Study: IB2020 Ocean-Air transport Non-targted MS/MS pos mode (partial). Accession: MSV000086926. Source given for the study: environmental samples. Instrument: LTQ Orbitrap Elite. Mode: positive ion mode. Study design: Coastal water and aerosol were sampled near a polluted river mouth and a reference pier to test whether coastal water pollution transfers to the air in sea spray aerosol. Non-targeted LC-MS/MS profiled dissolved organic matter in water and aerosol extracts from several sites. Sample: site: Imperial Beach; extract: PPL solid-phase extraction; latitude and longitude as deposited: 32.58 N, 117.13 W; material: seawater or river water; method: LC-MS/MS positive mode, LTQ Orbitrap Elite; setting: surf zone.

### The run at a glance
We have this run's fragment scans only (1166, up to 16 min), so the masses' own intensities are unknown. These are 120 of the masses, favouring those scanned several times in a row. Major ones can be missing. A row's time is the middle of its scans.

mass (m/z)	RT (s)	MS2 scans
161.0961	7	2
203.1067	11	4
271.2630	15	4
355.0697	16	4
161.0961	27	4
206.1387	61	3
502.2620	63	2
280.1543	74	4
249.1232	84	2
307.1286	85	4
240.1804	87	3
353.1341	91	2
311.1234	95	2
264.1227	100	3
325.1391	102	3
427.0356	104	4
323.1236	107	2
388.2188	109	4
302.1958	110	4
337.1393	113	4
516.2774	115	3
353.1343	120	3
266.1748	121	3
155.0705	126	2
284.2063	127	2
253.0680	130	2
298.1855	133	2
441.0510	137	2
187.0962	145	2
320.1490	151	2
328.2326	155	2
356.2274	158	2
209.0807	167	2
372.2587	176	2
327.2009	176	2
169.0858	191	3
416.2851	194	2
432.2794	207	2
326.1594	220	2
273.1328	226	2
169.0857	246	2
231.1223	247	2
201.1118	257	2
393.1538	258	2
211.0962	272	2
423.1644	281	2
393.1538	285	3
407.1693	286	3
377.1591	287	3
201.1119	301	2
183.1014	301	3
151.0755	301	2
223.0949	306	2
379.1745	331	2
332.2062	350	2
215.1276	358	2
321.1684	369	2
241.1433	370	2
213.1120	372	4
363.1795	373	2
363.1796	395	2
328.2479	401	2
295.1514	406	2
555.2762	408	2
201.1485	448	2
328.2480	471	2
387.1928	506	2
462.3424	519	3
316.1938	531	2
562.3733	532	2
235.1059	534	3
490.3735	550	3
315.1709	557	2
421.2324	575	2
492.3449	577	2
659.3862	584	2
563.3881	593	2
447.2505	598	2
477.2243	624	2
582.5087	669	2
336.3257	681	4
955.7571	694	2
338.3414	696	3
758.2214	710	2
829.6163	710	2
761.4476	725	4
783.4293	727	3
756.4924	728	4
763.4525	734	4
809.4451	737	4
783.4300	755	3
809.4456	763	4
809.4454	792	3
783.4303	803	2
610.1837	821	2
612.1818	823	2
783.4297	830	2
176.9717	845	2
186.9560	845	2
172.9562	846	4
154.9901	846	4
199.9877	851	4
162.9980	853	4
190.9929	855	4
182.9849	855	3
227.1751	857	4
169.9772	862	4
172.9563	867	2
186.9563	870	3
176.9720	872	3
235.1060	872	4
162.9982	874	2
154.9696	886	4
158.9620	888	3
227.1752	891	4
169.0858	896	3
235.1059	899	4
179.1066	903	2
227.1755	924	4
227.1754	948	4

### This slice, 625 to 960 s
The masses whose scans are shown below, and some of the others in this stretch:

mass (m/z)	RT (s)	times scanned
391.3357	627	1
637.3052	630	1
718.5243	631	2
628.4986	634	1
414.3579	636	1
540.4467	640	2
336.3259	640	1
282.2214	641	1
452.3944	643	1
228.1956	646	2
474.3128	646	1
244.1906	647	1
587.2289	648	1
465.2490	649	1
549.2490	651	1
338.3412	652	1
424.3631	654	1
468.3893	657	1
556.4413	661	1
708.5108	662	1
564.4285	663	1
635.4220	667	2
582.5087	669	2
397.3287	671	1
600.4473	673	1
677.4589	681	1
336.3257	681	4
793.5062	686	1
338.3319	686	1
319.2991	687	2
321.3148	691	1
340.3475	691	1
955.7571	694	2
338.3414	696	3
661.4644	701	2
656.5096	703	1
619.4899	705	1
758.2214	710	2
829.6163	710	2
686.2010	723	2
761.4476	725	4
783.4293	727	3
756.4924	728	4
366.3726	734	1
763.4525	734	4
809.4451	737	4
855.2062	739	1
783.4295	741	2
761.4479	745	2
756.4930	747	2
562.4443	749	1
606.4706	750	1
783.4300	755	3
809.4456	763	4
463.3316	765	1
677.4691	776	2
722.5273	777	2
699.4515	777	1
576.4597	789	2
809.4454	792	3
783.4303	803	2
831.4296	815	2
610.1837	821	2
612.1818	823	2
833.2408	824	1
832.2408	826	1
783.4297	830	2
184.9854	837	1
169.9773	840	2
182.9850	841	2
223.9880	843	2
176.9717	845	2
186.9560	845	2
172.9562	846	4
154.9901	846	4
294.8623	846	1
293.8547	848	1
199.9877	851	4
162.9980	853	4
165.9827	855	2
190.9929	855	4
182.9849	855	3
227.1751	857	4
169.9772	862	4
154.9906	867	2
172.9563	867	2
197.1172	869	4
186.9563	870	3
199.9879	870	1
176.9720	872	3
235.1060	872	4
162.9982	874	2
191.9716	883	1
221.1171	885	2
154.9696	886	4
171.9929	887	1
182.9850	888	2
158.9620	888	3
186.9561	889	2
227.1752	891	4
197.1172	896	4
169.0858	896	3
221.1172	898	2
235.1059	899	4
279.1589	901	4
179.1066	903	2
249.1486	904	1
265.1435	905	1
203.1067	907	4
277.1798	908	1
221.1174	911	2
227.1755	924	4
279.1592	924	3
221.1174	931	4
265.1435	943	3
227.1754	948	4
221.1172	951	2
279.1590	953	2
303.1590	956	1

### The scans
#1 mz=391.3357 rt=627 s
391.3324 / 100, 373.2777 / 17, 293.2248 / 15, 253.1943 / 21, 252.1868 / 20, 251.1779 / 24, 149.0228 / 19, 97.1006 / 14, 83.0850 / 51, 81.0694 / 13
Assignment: Ion formula C29H43+; adduct and structure open.
Chance of each structure for C29H46O2 [M+H-2H2O]+:
  10% CCC(C=CC(C)C1CC=C2C3=C(CCC21C)C1(C)CCC(O)CC1(O)CC3)C(C)C
  90% other
Peak assignments:
  81.0694 C6H9+
  83.0850 C6H11+
  97.1006 C7H13+
  251.1779 C19H23+
  252.1868 C19H24+•
  253.1943 C19H25+
  293.2248 C22H29+ (loss of C7H14)
  391.3324 precursor

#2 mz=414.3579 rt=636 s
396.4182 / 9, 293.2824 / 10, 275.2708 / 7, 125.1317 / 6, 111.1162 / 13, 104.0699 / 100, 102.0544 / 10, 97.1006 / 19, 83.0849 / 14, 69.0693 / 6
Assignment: Ion formula C24H48NO4+; adduct and structure open.
Peak assignments:
  69.0693 C5H9+
  83.0849 C6H11+
  97.1006 C7H13+
  102.0544 C4H8NO2+
  104.0699 C4H10NO2+
  111.1162 C8H15+
  125.1317 C9H17+
  293.2824 C20H37O+

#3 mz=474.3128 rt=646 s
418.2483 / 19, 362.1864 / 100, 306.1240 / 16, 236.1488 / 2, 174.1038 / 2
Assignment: Tentative composition C28H45NO3P+.
Chance of each structure for C28H44NO3P [M+H]+:
  18% CC(C)(C)c1ccc(OP(N)(=O)Oc2ccc(C(C)(C)C)cc2C(C)(C)C)c(C(C)(C)C)c1 (in silico)
  82% other
Peak assignments:
  306.1240 C16H21NO3P+
  362.1864 C20H29NO3P+
  418.2483 C24H37NO3P+ (loss of C4H8)

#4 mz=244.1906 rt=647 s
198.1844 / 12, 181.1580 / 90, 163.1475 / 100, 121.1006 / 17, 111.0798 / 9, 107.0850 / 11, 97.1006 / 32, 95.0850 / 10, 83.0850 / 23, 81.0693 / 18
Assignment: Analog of Brassylic acid (O=C(O)CCCCCCCCCCCC(=O)O); mass difference -0.9840, +HN -O. Likely C13H25NO3, observed as [M+H]+. Probably O replaced by NH (such as acid to amide); the site is not known. The link is tentative.
Peak assignments:
  81.0693 C6H9+
  83.0850 C6H11+
  95.0850 C7H11+
  97.1006 C7H13+
  107.0850 C8H11+
  111.0798 C7H11O+
  121.1006 C9H13+
  163.1475 C12H19+
  181.1580 C12H21O+ (loss of CH5NO2)
  198.1844 C12H24NO+ (loss of CH2O2)

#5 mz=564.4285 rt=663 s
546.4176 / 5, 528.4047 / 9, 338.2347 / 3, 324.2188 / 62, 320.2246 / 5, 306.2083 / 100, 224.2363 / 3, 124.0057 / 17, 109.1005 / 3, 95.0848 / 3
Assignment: Likely formula C30H61NO6S ([M+H]+, ion C30H62NO6S+).
Chance of each structure for C30H61NO6S [M+H]+:
  13% CCCCCCCCCCCCCC(O)C(=O)NC(CS(=O)(=O)O)C(O)CCCCCCCCCCCC
  87% other
Peak assignments:
  124.0057 C2H6NO3S+
  306.2083 C15H32NO3S+
  320.2246 C16H34NO3S+
  324.2188 C15H34NO4S+
  528.4047 C30H58NO4S+ (loss of 2 H2O)
  546.4176 C30H60NO5S+ (loss of H2O)

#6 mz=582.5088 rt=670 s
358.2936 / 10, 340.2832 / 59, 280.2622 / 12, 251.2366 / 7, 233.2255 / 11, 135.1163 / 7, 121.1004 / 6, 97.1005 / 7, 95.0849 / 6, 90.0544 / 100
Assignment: Likely formula C35H67NO5 ([M+H]+, ion C35H68NO5+). Likely class: Carboxylic acids and derivatives.
Chance of each structure for C35H67NO5 [M+H]+:
  20% COC(=O)CNC(=O)CC(CCCCCCCCCCCC(C)C)OC(=O)CCCCCCCCCCCC(C)C (in silico)
  80% other
Peak assignments:
  90.0544 C3H8NO2+
  95.0849 C7H11+
  97.1005 C7H13+
  121.1004 C9H13+
  135.1163 C10H15+
  233.2255 C17H29+
  251.2366 C17H31O+
  280.2622 C18H34NO+
  340.2832 C20H38NO3+
  358.2936 C20H40NO4+

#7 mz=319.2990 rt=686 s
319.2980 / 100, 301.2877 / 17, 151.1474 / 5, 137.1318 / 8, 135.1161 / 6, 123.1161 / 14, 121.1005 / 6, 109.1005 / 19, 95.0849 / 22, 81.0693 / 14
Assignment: Ion formula C22H39O+; adduct and structure open.
Peak assignments:
  81.0693 C6H9+
  95.0849 C7H11+
  109.1005 C8H13+
  121.1005 C9H13+
  123.1161 C9H15+
  135.1161 C10H15+
  137.1318 C10H17+
  151.1474 C11H19+
  301.2877 C22H37+ (loss of H2O)
  319.2980 precursor

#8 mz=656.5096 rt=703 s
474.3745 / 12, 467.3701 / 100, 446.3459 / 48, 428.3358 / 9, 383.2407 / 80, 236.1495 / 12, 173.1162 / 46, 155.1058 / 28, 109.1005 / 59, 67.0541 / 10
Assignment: Ion formula C37H70NO8+; adduct and structure open.
Peak assignments:
  67.0541 C5H7+
  109.1005 C8H13+
  155.1058 C9H15O2+
  173.1162 C9H17O3+
  383.2407 C21H35O6+
  428.3358 C24H46NO5+
  446.3459 C24H48NO6+
  467.3701 C28H51O5+

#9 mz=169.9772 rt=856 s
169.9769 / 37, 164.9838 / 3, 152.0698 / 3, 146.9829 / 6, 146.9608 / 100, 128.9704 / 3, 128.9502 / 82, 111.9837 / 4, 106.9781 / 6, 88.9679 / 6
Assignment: Likely inorganic or metal-containing ion.

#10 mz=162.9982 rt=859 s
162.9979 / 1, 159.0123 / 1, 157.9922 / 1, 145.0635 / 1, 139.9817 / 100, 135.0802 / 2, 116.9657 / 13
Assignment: Likely inorganic or metal-containing ion. A better scan would help confirm this.

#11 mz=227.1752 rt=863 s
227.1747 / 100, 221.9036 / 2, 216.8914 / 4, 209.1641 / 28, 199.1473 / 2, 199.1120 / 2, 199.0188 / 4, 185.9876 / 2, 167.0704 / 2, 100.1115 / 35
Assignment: Ion formula C12H23N2O2+; adduct and structure open. A better scan would help confirm this.
Peak assignments:
  100.1115 C6H14N+
  209.1641 C12H21N2O+ (loss of H2O)
  227.1747 precursor

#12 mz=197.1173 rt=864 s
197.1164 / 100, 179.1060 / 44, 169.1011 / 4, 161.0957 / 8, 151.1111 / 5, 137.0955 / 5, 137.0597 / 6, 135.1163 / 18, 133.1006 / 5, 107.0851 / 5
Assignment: [M+H]+ of C11H16O3; best candidate, uncertain: Loliolide, CC1(C)CC(O)CC2(C)OC(=O)C=C12.
Chance of each structure for C11H16O3 [M+H]+:
  57% Loliolide, CC1(C)CC(O)CC2(C)OC(=O)C=C12
  43% other
Peak assignments:
  107.0851 C8H11+ (loss of C3H6O3)
  133.1006 C10H13+ (loss of CH2O2 + H2O)
  135.1163 C10H15+ (loss of CH2O3)
  137.0597 C8H9O2+ (loss of C3H8O)
  137.0955 C9H13O+ (loss of C2H4O2)
  151.1111 C10H15O+ (loss of CH2O2)
  161.0957 C11H13O+ (loss of 2 H2O)
  179.1060 C11H15O2+ (loss of H2O)
  197.1164 precursor

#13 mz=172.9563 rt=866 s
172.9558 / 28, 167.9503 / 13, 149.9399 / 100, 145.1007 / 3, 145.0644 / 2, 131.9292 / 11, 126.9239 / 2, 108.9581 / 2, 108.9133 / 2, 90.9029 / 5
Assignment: Likely inorganic or metal-containing ion.

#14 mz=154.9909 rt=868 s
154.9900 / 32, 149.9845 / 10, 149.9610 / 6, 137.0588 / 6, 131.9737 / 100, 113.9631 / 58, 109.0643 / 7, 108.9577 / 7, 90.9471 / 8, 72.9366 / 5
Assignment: Likely inorganic or metal-containing ion.

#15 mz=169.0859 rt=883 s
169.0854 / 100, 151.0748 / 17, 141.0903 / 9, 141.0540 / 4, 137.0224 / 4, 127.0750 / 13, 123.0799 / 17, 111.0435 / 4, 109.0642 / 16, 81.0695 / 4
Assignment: Likely formula C9H12O3 ([M+H]+, ion C9H13O3+).
Chance of each structure for C9H12O3 [M+H]+:
  11% 3-methyl-2-(3-oxobutyl)-2H-furan-5-one, CC(=O)CCC1OC(=O)C=C1C
  4% 3,5-dimethyl-5-(2-oxopropyl)furan-2-one, CC(=O)CC1(C)C=C(C)C(=O)O1
  3% 8-oxaspiro[4.5]decane-7,9-dione, O=C1CC2(CCCC2)CC(=O)O1
  82% other
Peak assignments:
  81.0695 C6H9+ (loss of C3H4O3)
  109.0642 C7H9O+ (loss of C2H4O2)
  111.0435 C6H7O2+ (loss of C3H6O)
  123.0799 C8H11O+ (loss of CH2O2)
  127.0750 C7H11O2+ (loss of C2H2O)
  141.0540 C7H9O3+ (loss of C2H4)
  141.0903 C8H13O2+ (loss of CO)
  151.0748 C9H11O2+ (loss of H2O)
  169.0854 precursor

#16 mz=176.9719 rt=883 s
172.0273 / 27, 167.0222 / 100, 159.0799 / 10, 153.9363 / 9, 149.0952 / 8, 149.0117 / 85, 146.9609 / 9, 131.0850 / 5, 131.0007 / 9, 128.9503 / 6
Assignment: Likely metal adduct ion.

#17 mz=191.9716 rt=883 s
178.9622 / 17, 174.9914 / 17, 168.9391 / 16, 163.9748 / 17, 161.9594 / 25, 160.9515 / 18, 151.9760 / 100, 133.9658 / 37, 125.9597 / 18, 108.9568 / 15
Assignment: Likely inorganic or metal-containing ion.

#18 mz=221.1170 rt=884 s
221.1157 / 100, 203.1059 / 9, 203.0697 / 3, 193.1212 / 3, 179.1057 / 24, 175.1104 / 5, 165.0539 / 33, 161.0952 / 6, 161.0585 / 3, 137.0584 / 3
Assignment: Ion formula C13H17O3+; adduct and structure open.
Peak assignments:
  137.0584 C8H9O2+ (loss of C5H8O)
  161.0585 C10H9O2+ (loss of C3H8O)
  161.0952 C11H13O+ (loss of C2H4O2)
  165.0539 C9H9O3+ (loss of C4H8)
  175.1104 C12H15O+ (loss of CH2O2)
  179.1057 C11H15O2+ (loss of C2H2O)
  193.1212 C12H17O2+ (loss of CO)
  203.1059 C13H15O2+ (loss of H2O)
  221.1157 precursor

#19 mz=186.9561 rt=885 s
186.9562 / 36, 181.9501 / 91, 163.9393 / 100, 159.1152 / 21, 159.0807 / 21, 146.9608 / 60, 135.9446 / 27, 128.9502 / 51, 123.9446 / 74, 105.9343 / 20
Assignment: Likely inorganic or metal-containing ion.

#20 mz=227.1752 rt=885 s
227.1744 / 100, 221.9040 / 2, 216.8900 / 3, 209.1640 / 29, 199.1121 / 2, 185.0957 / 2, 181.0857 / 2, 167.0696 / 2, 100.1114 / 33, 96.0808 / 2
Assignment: Likely formula C12H22N2O2 ([M+H]+, ion C12H23N2O2+). A better scan would help confirm this.
Peak assignments:
  96.0808 C6H10N+
  100.1114 C6H14N+
  209.1640 C12H21N2O+ (loss of H2O)
  227.1744 precursor

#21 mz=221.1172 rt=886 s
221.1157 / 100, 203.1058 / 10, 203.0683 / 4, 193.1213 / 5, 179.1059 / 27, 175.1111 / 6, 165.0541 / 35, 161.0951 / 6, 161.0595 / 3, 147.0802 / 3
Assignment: Ion formula C13H17O3+; adduct and structure open.
Peak assignments:
  147.0802 C10H11O+ (loss of C3H6O2)
  161.0595 C10H9O2+ (loss of C3H8O)
  161.0951 C11H13O+ (loss of C2H4O2)
  165.0541 C9H9O3+ (loss of C4H8)
  175.1111 C12H15O+ (loss of CH2O2)
  179.1059 C11H15O2+ (loss of C2H2O)
  193.1213 C12H17O2+ (loss of CO)
  203.1058 C13H15O2+ (loss of H2O)
  221.1157 precursor

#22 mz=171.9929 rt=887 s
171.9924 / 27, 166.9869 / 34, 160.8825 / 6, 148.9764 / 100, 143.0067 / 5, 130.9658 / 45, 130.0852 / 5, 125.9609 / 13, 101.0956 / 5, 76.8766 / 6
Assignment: Likely inorganic or metal-containing ion.

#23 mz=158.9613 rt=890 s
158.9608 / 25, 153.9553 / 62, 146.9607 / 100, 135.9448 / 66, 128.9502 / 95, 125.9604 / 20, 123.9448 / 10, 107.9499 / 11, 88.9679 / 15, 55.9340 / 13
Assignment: Likely salt cluster ion.

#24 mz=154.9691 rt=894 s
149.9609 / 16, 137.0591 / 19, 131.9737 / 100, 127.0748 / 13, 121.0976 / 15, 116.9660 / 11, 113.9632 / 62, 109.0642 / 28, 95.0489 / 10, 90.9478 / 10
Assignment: Likely inorganic or metal-containing ion.

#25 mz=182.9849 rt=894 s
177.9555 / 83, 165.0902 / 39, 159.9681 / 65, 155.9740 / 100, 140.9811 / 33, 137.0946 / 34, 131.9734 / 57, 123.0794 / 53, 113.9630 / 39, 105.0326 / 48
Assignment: Likely inorganic or metal-containing ion.

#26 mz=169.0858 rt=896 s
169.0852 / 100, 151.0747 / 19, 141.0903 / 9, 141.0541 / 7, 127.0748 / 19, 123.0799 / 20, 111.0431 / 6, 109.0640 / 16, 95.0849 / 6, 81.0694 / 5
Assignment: Likely formula C9H12O3 ([M+H]+, ion C9H13O3+).
Chance of each structure for C9H12O3 [M+H]+:
  11% 3-methyl-2-(3-oxobutyl)-2H-furan-5-one, CC(=O)CCC1OC(=O)C=C1C
  4% 3,5-dimethyl-5-(2-oxopropyl)furan-2-one, CC(=O)CC1(C)C=C(C)C(=O)O1
  3% 8-oxaspiro[4.5]decane-7,9-dione, O=C1CC2(CCCC2)CC(=O)O1
  82% other
Peak assignments:
  81.0694 C6H9+ (loss of C3H4O3)
  95.0849 C7H11+ (loss of C2H2O3)
  109.0640 C7H9O+ (loss of C2H4O2)
  111.0431 C6H7O2+ (loss of C3H6O)
  123.0799 C8H11O+ (loss of CH2O2)
  127.0748 C7H11O2+ (loss of C2H2O)
  141.0541 C7H9O3+ (loss of C2H4)
  141.0903 C8H13O2+ (loss of CO)
  151.0747 C9H11O2+ (loss of H2O)
  169.0852 precursor

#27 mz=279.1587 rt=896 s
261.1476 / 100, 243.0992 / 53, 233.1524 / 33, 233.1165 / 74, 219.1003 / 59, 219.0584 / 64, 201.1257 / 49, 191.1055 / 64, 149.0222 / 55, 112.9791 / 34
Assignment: Ion formula C16H23O4+; adduct and structure open.
Peak assignments:
  149.0222 C8H5O3+
  191.1055 C12H15O2+ (loss of C4H8O2)
  201.1257 C14H17O+ (loss of C2H6O3)
  219.1003 C13H15O3+ (loss of C3H8O)
  233.1165 C14H17O3+ (loss of C2H6O)
  233.1524 C15H21O2+ (loss of CH2O2)
  261.1476 C16H21O3+ (loss of H2O)

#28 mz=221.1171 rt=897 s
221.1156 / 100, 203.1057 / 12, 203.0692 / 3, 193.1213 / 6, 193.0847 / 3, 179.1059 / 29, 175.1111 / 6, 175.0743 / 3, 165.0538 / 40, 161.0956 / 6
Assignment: Ion formula C13H17O3+; adduct and structure open.
Peak assignments:
  161.0956 C11H13O+ (loss of C2H4O2)
  165.0538 C9H9O3+ (loss of C4H8)
  175.0743 C11H11O2+ (loss of C2H6O)
  175.1111 C12H15O+ (loss of CH2O2)
  179.1059 C11H15O2+ (loss of C2H2O)
  193.0847 C11H13O3+ (loss of C2H4)
  193.1213 C12H17O2+ (loss of CO)
  203.1057 C13H15O2+ (loss of H2O)
  221.1156 precursor

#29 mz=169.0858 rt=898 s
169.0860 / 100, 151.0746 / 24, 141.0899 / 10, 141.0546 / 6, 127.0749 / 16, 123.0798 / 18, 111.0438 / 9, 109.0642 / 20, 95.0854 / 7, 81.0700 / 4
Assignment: Likely formula C9H12O3 ([M+H]+, ion C9H13O3+).
Chance of each structure for C9H12O3 [M+H]+:
  11% 3-methyl-2-(3-oxobutyl)-2H-furan-5-one, CC(=O)CCC1OC(=O)C=C1C
  4% 3,5-dimethyl-5-(2-oxopropyl)furan-2-one, CC(=O)CC1(C)C=C(C)C(=O)O1
  3% 8-oxaspiro[4.5]decane-7,9-dione, O=C1CC2(CCCC2)CC(=O)O1
  82% other
Peak assignments:
  81.0700 C6H9+ (loss of C3H4O3)
  95.0854 C7H11+ (loss of C2H2O3)
  109.0642 C7H9O+ (loss of C2H4O2)
  111.0438 C6H7O2+ (loss of C3H6O)
  123.0798 C8H11O+ (loss of CH2O2)
  127.0749 C7H11O2+ (loss of C2H2O)
  141.0546 C7H9O3+ (loss of C2H4)
  141.0899 C8H13O2+ (loss of CO)
  151.0746 C9H11O2+ (loss of H2O)
  169.0860 precursor

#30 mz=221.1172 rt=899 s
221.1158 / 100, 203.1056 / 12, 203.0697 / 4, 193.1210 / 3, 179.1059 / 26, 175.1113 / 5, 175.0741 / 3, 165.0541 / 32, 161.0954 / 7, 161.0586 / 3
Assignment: Ion formula C13H17O3+; adduct and structure open.
Peak assignments:
  161.0586 C10H9O2+ (loss of C3H8O)
  161.0954 C11H13O+ (loss of C2H4O2)
  165.0541 C9H9O3+ (loss of C4H8)
  175.0741 C11H11O2+ (loss of C2H6O)
  175.1113 C12H15O+ (loss of CH2O2)
  179.1059 C11H15O2+ (loss of C2H2O)
  193.1210 C12H17O2+ (loss of CO)
  203.1056 C13H15O2+ (loss of H2O)
  221.1158 precursor

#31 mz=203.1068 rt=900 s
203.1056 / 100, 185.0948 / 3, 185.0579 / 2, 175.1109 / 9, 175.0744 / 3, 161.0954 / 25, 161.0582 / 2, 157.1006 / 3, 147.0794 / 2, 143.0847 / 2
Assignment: Ion formula C13H15O2+; adduct and structure open.
Peak assignments:
  143.0847 C11H11+ (loss of C2H4O2)
  147.0794 C10H11O+ (loss of C3H4O)
  157.1006 C12H13+ (loss of CH2O2)
  161.0582 C10H9O2+ (loss of C3H6)
  161.0954 C11H13O+ (loss of C2H2O)
  175.0744 C11H11O2+ (loss of C2H4)
  175.1109 C12H15O+ (loss of CO)
  185.0948 C13H13O+ (loss of H2O)
  203.1056 precursor

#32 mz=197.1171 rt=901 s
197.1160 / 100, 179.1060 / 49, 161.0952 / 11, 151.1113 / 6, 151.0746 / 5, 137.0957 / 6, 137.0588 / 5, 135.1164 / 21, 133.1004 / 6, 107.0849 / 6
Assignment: Likely Loliolide, CC1(C)CC(O)CC2(C)OC(=O)C=C12 or a close isomer (C11H16O3, [M+H]+).
Chance of each structure for C11H16O3 [M+H]+:
  43% Loliolide, CC1(C)CC(O)CC2(C)OC(=O)C=C12
  57% other
Peak assignments:
  107.0849 C8H11+ (loss of C3H6O3)
  133.1004 C10H13+ (loss of CH2O2 + H2O)
  135.1164 C10H15+ (loss of CH2O3)
  137.0588 C8H9O2+ (loss of C3H8O)
  137.0957 C9H13O+ (loss of C2H4O2)
  151.0746 C9H11O2+ (loss of C2H6O)
  151.1113 C10H15O+ (loss of CH2O2)
  161.0952 C11H13O+ (loss of 2 H2O)
  179.1060 C11H15O2+ (loss of H2O)
  197.1160 precursor

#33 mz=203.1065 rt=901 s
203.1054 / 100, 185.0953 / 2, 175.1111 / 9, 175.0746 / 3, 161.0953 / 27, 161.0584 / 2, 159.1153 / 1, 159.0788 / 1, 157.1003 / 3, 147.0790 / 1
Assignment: Ion formula C13H15O2+; adduct and structure open.
Peak assignments:
  147.0790 C10H11O+ (loss of C3H4O)
  157.1003 C12H13+ (loss of CH2O2)
  159.0788 C11H11O+ (loss of C2H4O)
  159.1153 C12H15+ (loss of CO2)
  161.0584 C10H9O2+ (loss of C3H6)
  161.0953 C11H13O+ (loss of C2H2O)
  175.0746 C11H11O2+ (loss of C2H4)
  175.1111 C12H15O+ (loss of CO)
  185.0953 C13H13O+ (loss of H2O)
  203.1054 precursor

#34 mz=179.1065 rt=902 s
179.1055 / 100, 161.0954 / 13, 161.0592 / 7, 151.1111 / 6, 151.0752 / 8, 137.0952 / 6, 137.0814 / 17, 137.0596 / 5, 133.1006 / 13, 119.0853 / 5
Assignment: Ion formula C11H15O2+; adduct and structure open.
Peak assignments:
  119.0853 C9H11+ (loss of C2H4O2)
  133.1006 C10H13+ (loss of CH2O2)
  137.0596 C8H9O2+ (loss of C3H6)
  137.0952 C9H13O+ (loss of C2H2O)
  151.0752 C9H11O2+ (loss of C2H4)
  151.1111 C10H15O+ (loss of CO)
  161.0954 C11H13O+ (loss of H2O)
  179.1055 precursor

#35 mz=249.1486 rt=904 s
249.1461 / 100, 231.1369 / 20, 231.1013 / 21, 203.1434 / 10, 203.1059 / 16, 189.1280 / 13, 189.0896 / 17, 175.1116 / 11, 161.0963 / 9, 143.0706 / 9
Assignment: Likely formula C15H20O3 ([M+H]+, ion C15H21O3+).

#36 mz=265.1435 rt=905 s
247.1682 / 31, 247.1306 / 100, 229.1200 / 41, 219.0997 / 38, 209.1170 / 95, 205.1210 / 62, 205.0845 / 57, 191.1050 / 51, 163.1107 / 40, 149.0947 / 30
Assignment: Likely formula C15H20O4 ([M+H]+, ion C15H21O4+).
Peak assignments:
  149.0947 C10H13O+
  163.1107 C11H15O+
  191.1050 C12H15O2+ (loss of C3H6O2)
  205.0845 C12H13O3+ (loss of C3H8O)
  205.1210 C13H17O2+ (loss of C2H4O2)
  209.1170 C12H17O3+ (loss of C3H4O)
  219.0997 C13H15O3+ (loss of C2H6O)

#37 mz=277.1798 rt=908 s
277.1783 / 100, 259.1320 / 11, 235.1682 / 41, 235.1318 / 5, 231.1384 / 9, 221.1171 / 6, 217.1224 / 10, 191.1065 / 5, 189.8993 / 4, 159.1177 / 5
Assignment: Tentative composition C17H25O3+.
Chance of each structure for C17H24O3 [M+H]+:
  8% 3,3-dimethyl-5,6-dipropoxy-2H-inden-1-one, CCCOc1cc2c(cc1OCCC)C(C)(C)CC2=O
  3% C=CC1CCC(C)c2c(OC)c(OC)c(C)c(OC)c21
  89% other
Peak assignments:
  191.1065 C12H15O2+ (loss of C5H10O)
  221.1171 C13H17O3+ (loss of C4H8)
  235.1318 C14H19O3+ (loss of C3H6)
  235.1682 C15H23O2+ (loss of C2H2O)
  277.1783 precursor

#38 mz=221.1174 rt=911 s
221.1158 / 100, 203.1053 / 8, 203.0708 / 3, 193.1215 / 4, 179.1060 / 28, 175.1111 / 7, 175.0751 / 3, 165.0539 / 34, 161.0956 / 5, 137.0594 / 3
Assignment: Ion formula C13H17O3+; adduct and structure open.
Peak assignments:
  137.0594 C8H9O2+ (loss of C5H8O)
  161.0956 C11H13O+ (loss of C2H4O2)
  165.0539 C9H9O3+ (loss of C4H8)
  175.0751 C11H11O2+ (loss of C2H6O)
  175.1111 C12H15O+ (loss of CH2O2)
  179.1060 C11H15O2+ (loss of C2H2O)
  193.1215 C12H17O2+ (loss of CO)
  203.1053 C13H15O2+ (loss of H2O)
  221.1158 precursor

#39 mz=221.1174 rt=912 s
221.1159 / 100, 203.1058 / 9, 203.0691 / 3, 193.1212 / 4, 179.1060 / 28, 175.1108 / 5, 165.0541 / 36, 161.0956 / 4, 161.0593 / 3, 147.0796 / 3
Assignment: Ion formula C13H17O3+; adduct and structure open.
Peak assignments:
  147.0796 C10H11O+ (loss of C3H6O2)
  161.0593 C10H9O2+ (loss of C3H8O)
  161.0956 C11H13O+ (loss of C2H4O2)
  165.0541 C9H9O3+ (loss of C4H8)
  175.1108 C12H15O+ (loss of CH2O2)
  179.1060 C11H15O2+ (loss of C2H2O)
  193.1212 C12H17O2+ (loss of CO)
  203.1058 C13H15O2+ (loss of H2O)
  221.1159 precursor

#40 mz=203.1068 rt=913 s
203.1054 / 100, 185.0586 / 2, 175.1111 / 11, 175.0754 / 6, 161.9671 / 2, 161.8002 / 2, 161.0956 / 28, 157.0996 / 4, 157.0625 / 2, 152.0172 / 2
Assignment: Ion formula C13H15O2+; adduct and structure open.
Peak assignments:
  157.0996 C12H13+ (loss of CH2O2)
  161.0956 C11H13O+ (loss of C2H2O)
  175.0754 C11H11O2+ (loss of C2H4)
  175.1111 C12H15O+ (loss of CO)
  203.1054 precursor

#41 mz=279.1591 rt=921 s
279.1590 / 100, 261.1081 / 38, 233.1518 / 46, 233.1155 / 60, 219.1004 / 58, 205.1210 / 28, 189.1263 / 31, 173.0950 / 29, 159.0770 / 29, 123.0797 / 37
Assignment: Ion formula C16H23O4+; adduct and structure open.
Peak assignments:
  123.0797 C8H11O+
  173.0950 C12H13O+
  189.1263 C13H17O+ (loss of C3H6O3)
  205.1210 C13H17O2+ (loss of C3H6O2)
  219.1004 C13H15O3+ (loss of C3H8O)
  233.1155 C14H17O3+ (loss of C2H6O)
  233.1518 C15H21O2+ (loss of CH2O2)
  279.1590 precursor

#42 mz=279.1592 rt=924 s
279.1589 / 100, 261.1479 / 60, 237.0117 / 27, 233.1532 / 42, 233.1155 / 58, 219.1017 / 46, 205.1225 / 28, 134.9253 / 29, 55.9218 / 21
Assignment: Ion formula C16H23O4+; adduct and structure open.
Chance of each structure for C16H22O4 [M+H]+:
  14% 3-(2-adamantylidene)-4-ethoxy-4-oxobutanoic acid, CCOC(=O)C(CC(=O)O)=C1C2CC3CC(C2)CC1C3
  4% COc1ccc(OC)c(C2(C(=O)O)CCC2)c1C(C)C
  82% other
Peak assignments:
  233.1155 C14H17O3+ (loss of C2H6O)
  233.1532 C15H21O2+ (loss of CH2O2)
  261.1479 C16H21O3+ (loss of H2O)
  279.1589 precursor

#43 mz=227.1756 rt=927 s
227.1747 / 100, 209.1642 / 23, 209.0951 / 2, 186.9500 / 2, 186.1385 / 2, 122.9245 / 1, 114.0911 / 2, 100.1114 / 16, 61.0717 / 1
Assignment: Likely formula C12H22N2O2 ([M+H]+, ion C12H23N2O2+).
Chance of each structure for C12H22N2O2 [M+H]+:
  42% 1,8-diazacyclotetradeca-7,14-diene-7,14-diol, OC1=NCCCCCC(O)=NCCCCC1
  11% 1,8-diazacyclotetradecane-2,7-dione, O=C1CCCCC(=O)NCCCCCCN1
  6% 6-(3,4,5,6-tetrahydro-2H-azepin-7-ylamino)hexanoic acid, O=C(O)CCCCCNC1=NCCCCC1
  41% other
Peak assignments:
  100.1114 C6H14N+
  114.0911 C6H12NO+
  209.1642 C12H21N2O+ (loss of H2O)
  227.1747 precursor

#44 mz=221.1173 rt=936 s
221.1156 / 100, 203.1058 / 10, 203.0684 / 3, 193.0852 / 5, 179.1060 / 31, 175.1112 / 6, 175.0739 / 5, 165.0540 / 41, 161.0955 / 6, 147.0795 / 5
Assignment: Ion formula C13H17O3+; adduct and structure open.
Peak assignments:
  147.0795 C10H11O+ (loss of C3H6O2)
  161.0955 C11H13O+ (loss of C2H4O2)
  165.0540 C9H9O3+ (loss of C4H8)
  175.0739 C11H11O2+ (loss of C2H6O)
  175.1112 C12H15O+ (loss of CH2O2)
  179.1060 C11H15O2+ (loss of C2H2O)
  193.0852 C11H13O3+ (loss of C2H4)
  203.1058 C13H15O2+ (loss of H2O)
  221.1156 precursor

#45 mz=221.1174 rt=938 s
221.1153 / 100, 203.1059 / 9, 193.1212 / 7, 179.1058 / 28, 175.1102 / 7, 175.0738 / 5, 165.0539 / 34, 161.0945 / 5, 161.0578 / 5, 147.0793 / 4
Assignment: Ion formula C13H17O3+; adduct and structure open.
Peak assignments:
  147.0793 C10H11O+ (loss of C3H6O2)
  161.0945 C11H13O+ (loss of C2H4O2)
  165.0539 C9H9O3+ (loss of C4H8)
  175.0738 C11H11O2+ (loss of C2H6O)
  175.1102 C12H15O+ (loss of CH2O2)
  179.1058 C11H15O2+ (loss of C2H2O)
  193.1212 C12H17O2+ (loss of CO)
  203.1059 C13H15O2+ (loss of H2O)
  221.1153 precursor

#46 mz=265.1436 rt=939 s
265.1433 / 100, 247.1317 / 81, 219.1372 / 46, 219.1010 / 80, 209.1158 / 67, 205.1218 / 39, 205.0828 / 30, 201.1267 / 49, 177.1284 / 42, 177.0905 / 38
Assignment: Ion formula C15H21O4+; adduct and structure open.
Peak assignments:
  177.0905 C11H13O2+ (loss of C4H8O2)
  201.1267 C14H17O+ (loss of CH2O2 + H2O)
  205.1218 C13H17O2+ (loss of C2H4O2)
  209.1158 C12H17O3+ (loss of C3H4O)
  219.1010 C13H15O3+ (loss of C2H6O)
  219.1372 C14H19O2+ (loss of CH2O2)
  247.1317 C15H19O3+ (loss of H2O)
  265.1433 precursor

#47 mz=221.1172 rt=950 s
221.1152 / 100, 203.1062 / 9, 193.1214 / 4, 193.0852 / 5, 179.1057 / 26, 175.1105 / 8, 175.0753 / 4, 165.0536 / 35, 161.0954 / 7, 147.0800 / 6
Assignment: Ion formula C13H17O3+; adduct and structure open.
Peak assignments:
  147.0800 C10H11O+ (loss of C3H6O2)
  161.0954 C11H13O+ (loss of C2H4O2)
  165.0536 C9H9O3+ (loss of C4H8)
  175.0753 C11H11O2+ (loss of C2H6O)
  175.1105 C12H15O+ (loss of CH2O2)
  179.1057 C11H15O2+ (loss of C2H2O)
  193.0852 C11H13O3+ (loss of C2H4)
  193.1214 C12H17O2+ (loss of CO)
  203.1062 C13H15O2+ (loss of H2O)
  221.1152 precursor

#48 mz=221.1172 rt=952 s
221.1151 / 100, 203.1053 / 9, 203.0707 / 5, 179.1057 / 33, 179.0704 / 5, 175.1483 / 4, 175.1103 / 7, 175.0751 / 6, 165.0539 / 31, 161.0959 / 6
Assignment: Likely formula C13H16O3 ([M+H]+, ion C13H17O3+).
Peak assignments:
  161.0959 C11H13O+ (loss of C2H4O2)
  165.0539 C9H9O3+ (loss of C4H8)
  175.0751 C11H11O2+ (loss of C2H6O)
  175.1103 C12H15O+ (loss of CH2O2)
  179.1057 C11H15O2+ (loss of C2H2O)
  203.1053 C13H15O2+ (loss of H2O)
  221.1151 precursor

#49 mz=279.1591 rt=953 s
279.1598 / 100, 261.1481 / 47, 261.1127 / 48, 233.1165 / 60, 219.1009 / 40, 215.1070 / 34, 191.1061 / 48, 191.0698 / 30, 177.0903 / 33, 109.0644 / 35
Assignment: Ion formula C16H23O4+; adduct and structure open.
Peak assignments:
  109.0644 C7H9O+
  177.0903 C11H13O2+
  191.0698 C11H11O3+ (loss of C5H12O)
  191.1061 C12H15O2+ (loss of C4H8O2)
  219.1009 C13H15O3+ (loss of C3H8O)
  233.1165 C14H17O3+ (loss of C2H6O)
  261.1481 C16H21O3+ (loss of H2O)
  279.1598 precursor

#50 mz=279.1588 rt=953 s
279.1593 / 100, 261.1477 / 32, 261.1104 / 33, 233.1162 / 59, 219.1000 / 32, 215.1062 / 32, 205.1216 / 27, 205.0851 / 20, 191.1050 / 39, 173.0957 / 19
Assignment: Ion formula C16H23O4+; adduct and structure open.
Chance of each structure for C16H22O4 [M+H]+:
  11% ethyl 3-[4-(3-ethoxy-3-oxopropyl)phenyl]propanoate, CCOC(=O)CCc1ccc(CCC(=O)OCC)cc1
  89% other
Peak assignments:
  173.0957 C12H13O+
  191.1050 C12H15O2+ (loss of C4H8O2)
  205.0851 C12H13O3+ (loss of C4H10O)
  205.1216 C13H17O2+ (loss of C3H6O2)
  215.1062 C14H15O2+
  219.1000 C13H15O3+ (loss of C3H8O)
  233.1162 C14H17O3+ (loss of C2H6O)
  261.1477 C16H21O3+ (loss of H2O)
  279.1593 precursor

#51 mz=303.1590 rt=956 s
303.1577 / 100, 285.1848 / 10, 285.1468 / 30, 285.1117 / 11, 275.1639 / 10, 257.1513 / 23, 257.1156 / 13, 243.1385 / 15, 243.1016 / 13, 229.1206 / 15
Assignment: Ion formula C18H23O4+; adduct and structure open.

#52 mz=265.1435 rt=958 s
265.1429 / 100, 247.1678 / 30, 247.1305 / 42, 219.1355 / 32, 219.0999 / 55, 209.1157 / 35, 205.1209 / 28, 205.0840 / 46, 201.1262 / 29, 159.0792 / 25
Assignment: Ion formula C15H21O4+; adduct and structure open.
Peak assignments:
  159.0792 C11H11O+
  201.1262 C14H17O+ (loss of CH2O2 + H2O)
  205.0840 C12H13O3+ (loss of C3H8O)
  205.1209 C13H17O2+ (loss of C2H4O2)
  209.1157 C12H17O3+ (loss of C3H4O)
  219.0999 C13H15O3+ (loss of C2H6O)
  265.1429 precursor

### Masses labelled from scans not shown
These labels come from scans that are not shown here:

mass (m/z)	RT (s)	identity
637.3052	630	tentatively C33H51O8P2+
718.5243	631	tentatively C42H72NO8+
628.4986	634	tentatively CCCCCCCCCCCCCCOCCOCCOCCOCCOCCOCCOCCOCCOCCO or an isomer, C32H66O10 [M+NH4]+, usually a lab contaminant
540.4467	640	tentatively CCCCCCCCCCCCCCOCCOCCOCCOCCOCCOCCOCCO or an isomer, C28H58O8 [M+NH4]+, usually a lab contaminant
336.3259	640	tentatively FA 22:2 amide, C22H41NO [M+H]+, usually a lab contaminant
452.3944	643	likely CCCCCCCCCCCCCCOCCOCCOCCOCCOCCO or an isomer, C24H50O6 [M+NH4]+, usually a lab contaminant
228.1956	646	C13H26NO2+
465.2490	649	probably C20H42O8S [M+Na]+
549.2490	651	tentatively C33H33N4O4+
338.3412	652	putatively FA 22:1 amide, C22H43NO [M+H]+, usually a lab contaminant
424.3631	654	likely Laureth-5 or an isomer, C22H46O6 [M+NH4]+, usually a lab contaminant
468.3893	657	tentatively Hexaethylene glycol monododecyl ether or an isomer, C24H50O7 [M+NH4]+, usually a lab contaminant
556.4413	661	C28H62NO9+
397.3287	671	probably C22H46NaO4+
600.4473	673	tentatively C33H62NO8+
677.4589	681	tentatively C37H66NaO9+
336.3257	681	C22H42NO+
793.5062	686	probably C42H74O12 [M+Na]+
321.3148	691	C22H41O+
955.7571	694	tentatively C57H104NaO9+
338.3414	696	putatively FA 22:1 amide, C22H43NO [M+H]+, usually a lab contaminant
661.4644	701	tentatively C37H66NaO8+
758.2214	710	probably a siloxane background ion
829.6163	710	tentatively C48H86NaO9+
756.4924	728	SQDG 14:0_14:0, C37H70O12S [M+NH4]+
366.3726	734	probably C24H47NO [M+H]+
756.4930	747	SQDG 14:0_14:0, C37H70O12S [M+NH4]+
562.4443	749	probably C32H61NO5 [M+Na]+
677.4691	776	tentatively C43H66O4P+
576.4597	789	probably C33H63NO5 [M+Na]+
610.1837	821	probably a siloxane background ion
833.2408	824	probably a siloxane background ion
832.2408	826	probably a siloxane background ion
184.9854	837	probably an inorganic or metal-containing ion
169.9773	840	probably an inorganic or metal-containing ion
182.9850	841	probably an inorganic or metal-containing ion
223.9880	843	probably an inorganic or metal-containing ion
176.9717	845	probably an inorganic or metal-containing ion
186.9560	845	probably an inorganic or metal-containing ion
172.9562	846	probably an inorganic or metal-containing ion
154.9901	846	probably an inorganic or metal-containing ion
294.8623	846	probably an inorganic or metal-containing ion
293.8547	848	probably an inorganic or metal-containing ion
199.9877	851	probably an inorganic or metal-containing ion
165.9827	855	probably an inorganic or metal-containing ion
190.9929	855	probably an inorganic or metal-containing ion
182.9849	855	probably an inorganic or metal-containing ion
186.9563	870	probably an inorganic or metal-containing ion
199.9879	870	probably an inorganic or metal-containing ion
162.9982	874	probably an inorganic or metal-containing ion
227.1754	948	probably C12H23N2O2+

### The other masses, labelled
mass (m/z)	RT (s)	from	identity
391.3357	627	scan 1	C29H43+
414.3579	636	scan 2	C24H48NO4+
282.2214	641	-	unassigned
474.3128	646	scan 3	tentatively C28H45NO3P+
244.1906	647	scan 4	probably C13H25NO3 [M+H]+
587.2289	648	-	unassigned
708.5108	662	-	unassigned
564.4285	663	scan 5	probably C30H61NO6S [M+H]+
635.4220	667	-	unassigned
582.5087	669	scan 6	probably C35H67NO5 [M+H]+
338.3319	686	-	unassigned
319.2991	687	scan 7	C22H39O+
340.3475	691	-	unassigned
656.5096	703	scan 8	C37H70NO8+
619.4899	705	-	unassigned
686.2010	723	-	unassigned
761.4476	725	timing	probably [M+Na]+ of the molecule that gives 756.4924 (SQDG 14:0_14:0)
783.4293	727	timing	probably [M+2Na-H]+ of the molecule that gives 756.4924 (SQDG 14:0_14:0)
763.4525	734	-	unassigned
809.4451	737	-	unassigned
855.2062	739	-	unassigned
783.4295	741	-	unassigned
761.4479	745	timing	probably [M+Na]+ of the molecule that gives 756.4930 (SQDG 14:0_14:0)
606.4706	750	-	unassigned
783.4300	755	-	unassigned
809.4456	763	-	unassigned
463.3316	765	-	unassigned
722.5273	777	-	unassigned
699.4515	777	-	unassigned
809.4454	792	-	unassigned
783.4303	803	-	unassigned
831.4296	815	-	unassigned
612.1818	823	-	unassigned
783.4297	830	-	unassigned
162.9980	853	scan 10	probably an inorganic or metal-containing ion
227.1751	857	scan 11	probably C12H23N2O2+
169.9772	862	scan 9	probably an inorganic or metal-containing ion
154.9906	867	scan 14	probably an inorganic or metal-containing ion
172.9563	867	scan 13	probably an inorganic or metal-containing ion
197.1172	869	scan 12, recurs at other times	tentatively Loliolide, C11H16O3 [M+H]+ (perhaps background, or a peak's tail)
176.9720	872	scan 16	probably a metal adduct ion
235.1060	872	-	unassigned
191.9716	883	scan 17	probably an inorganic or metal-containing ion
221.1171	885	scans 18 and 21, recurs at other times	C13H17O3+ (perhaps background, or a peak's tail)
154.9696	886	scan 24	probably an inorganic or metal-containing ion
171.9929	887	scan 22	probably an inorganic or metal-containing ion
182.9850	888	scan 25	probably an inorganic or metal-containing ion
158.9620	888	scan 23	probably a salt cluster ion
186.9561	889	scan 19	probably an inorganic or metal-containing ion
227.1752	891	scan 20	probably C12H22N2O2 [M+H]+
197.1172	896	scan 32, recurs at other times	likely Loliolide or an isomer, C11H16O3 [M+H]+ (perhaps background, or a peak's tail)
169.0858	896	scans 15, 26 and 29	probably C9H12O3 [M+H]+
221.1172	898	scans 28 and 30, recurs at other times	C13H17O3+ (perhaps background, or a peak's tail)
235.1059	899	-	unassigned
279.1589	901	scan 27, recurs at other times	C16H23O4+ (perhaps background, or a peak's tail)
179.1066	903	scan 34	C11H15O2+
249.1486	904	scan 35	probably C15H20O3 [M+H]+
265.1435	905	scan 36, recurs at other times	probably C15H20O4 [M+H]+ (perhaps background, or a peak's tail)
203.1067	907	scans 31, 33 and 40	C13H15O2+
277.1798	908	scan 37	tentatively C17H25O3+
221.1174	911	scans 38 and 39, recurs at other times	C13H17O3+ (perhaps background, or a peak's tail)
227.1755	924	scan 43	probably C12H22N2O2 [M+H]+
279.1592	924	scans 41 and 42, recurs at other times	C16H23O4+ (perhaps background, or a peak's tail)
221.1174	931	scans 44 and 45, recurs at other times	C13H17O3+ (perhaps background, or a peak's tail)
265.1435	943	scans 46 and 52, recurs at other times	C15H21O4+ (perhaps background, or a peak's tail)
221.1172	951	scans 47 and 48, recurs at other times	probably C13H16O3 [M+H]+ (perhaps background, or a peak's tail)
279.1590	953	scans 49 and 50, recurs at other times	C16H23O4+ (perhaps background, or a peak's tail)
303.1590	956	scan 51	probably C18H23O4+

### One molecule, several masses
- At 728 s, 3 masses probably come from one molecule, SQDG 14:0_14:0 (C37H70O12S): 756.4924 [M+NH4]+, 761.4476 [M+Na]+ and 783.4293 [M+2Na-H]+.
- At 747 s, 2 masses probably come from one molecule, SQDG 14:0_14:0 (C37H70O12S): 756.4930 [M+NH4]+ and 761.4479 [M+Na]+.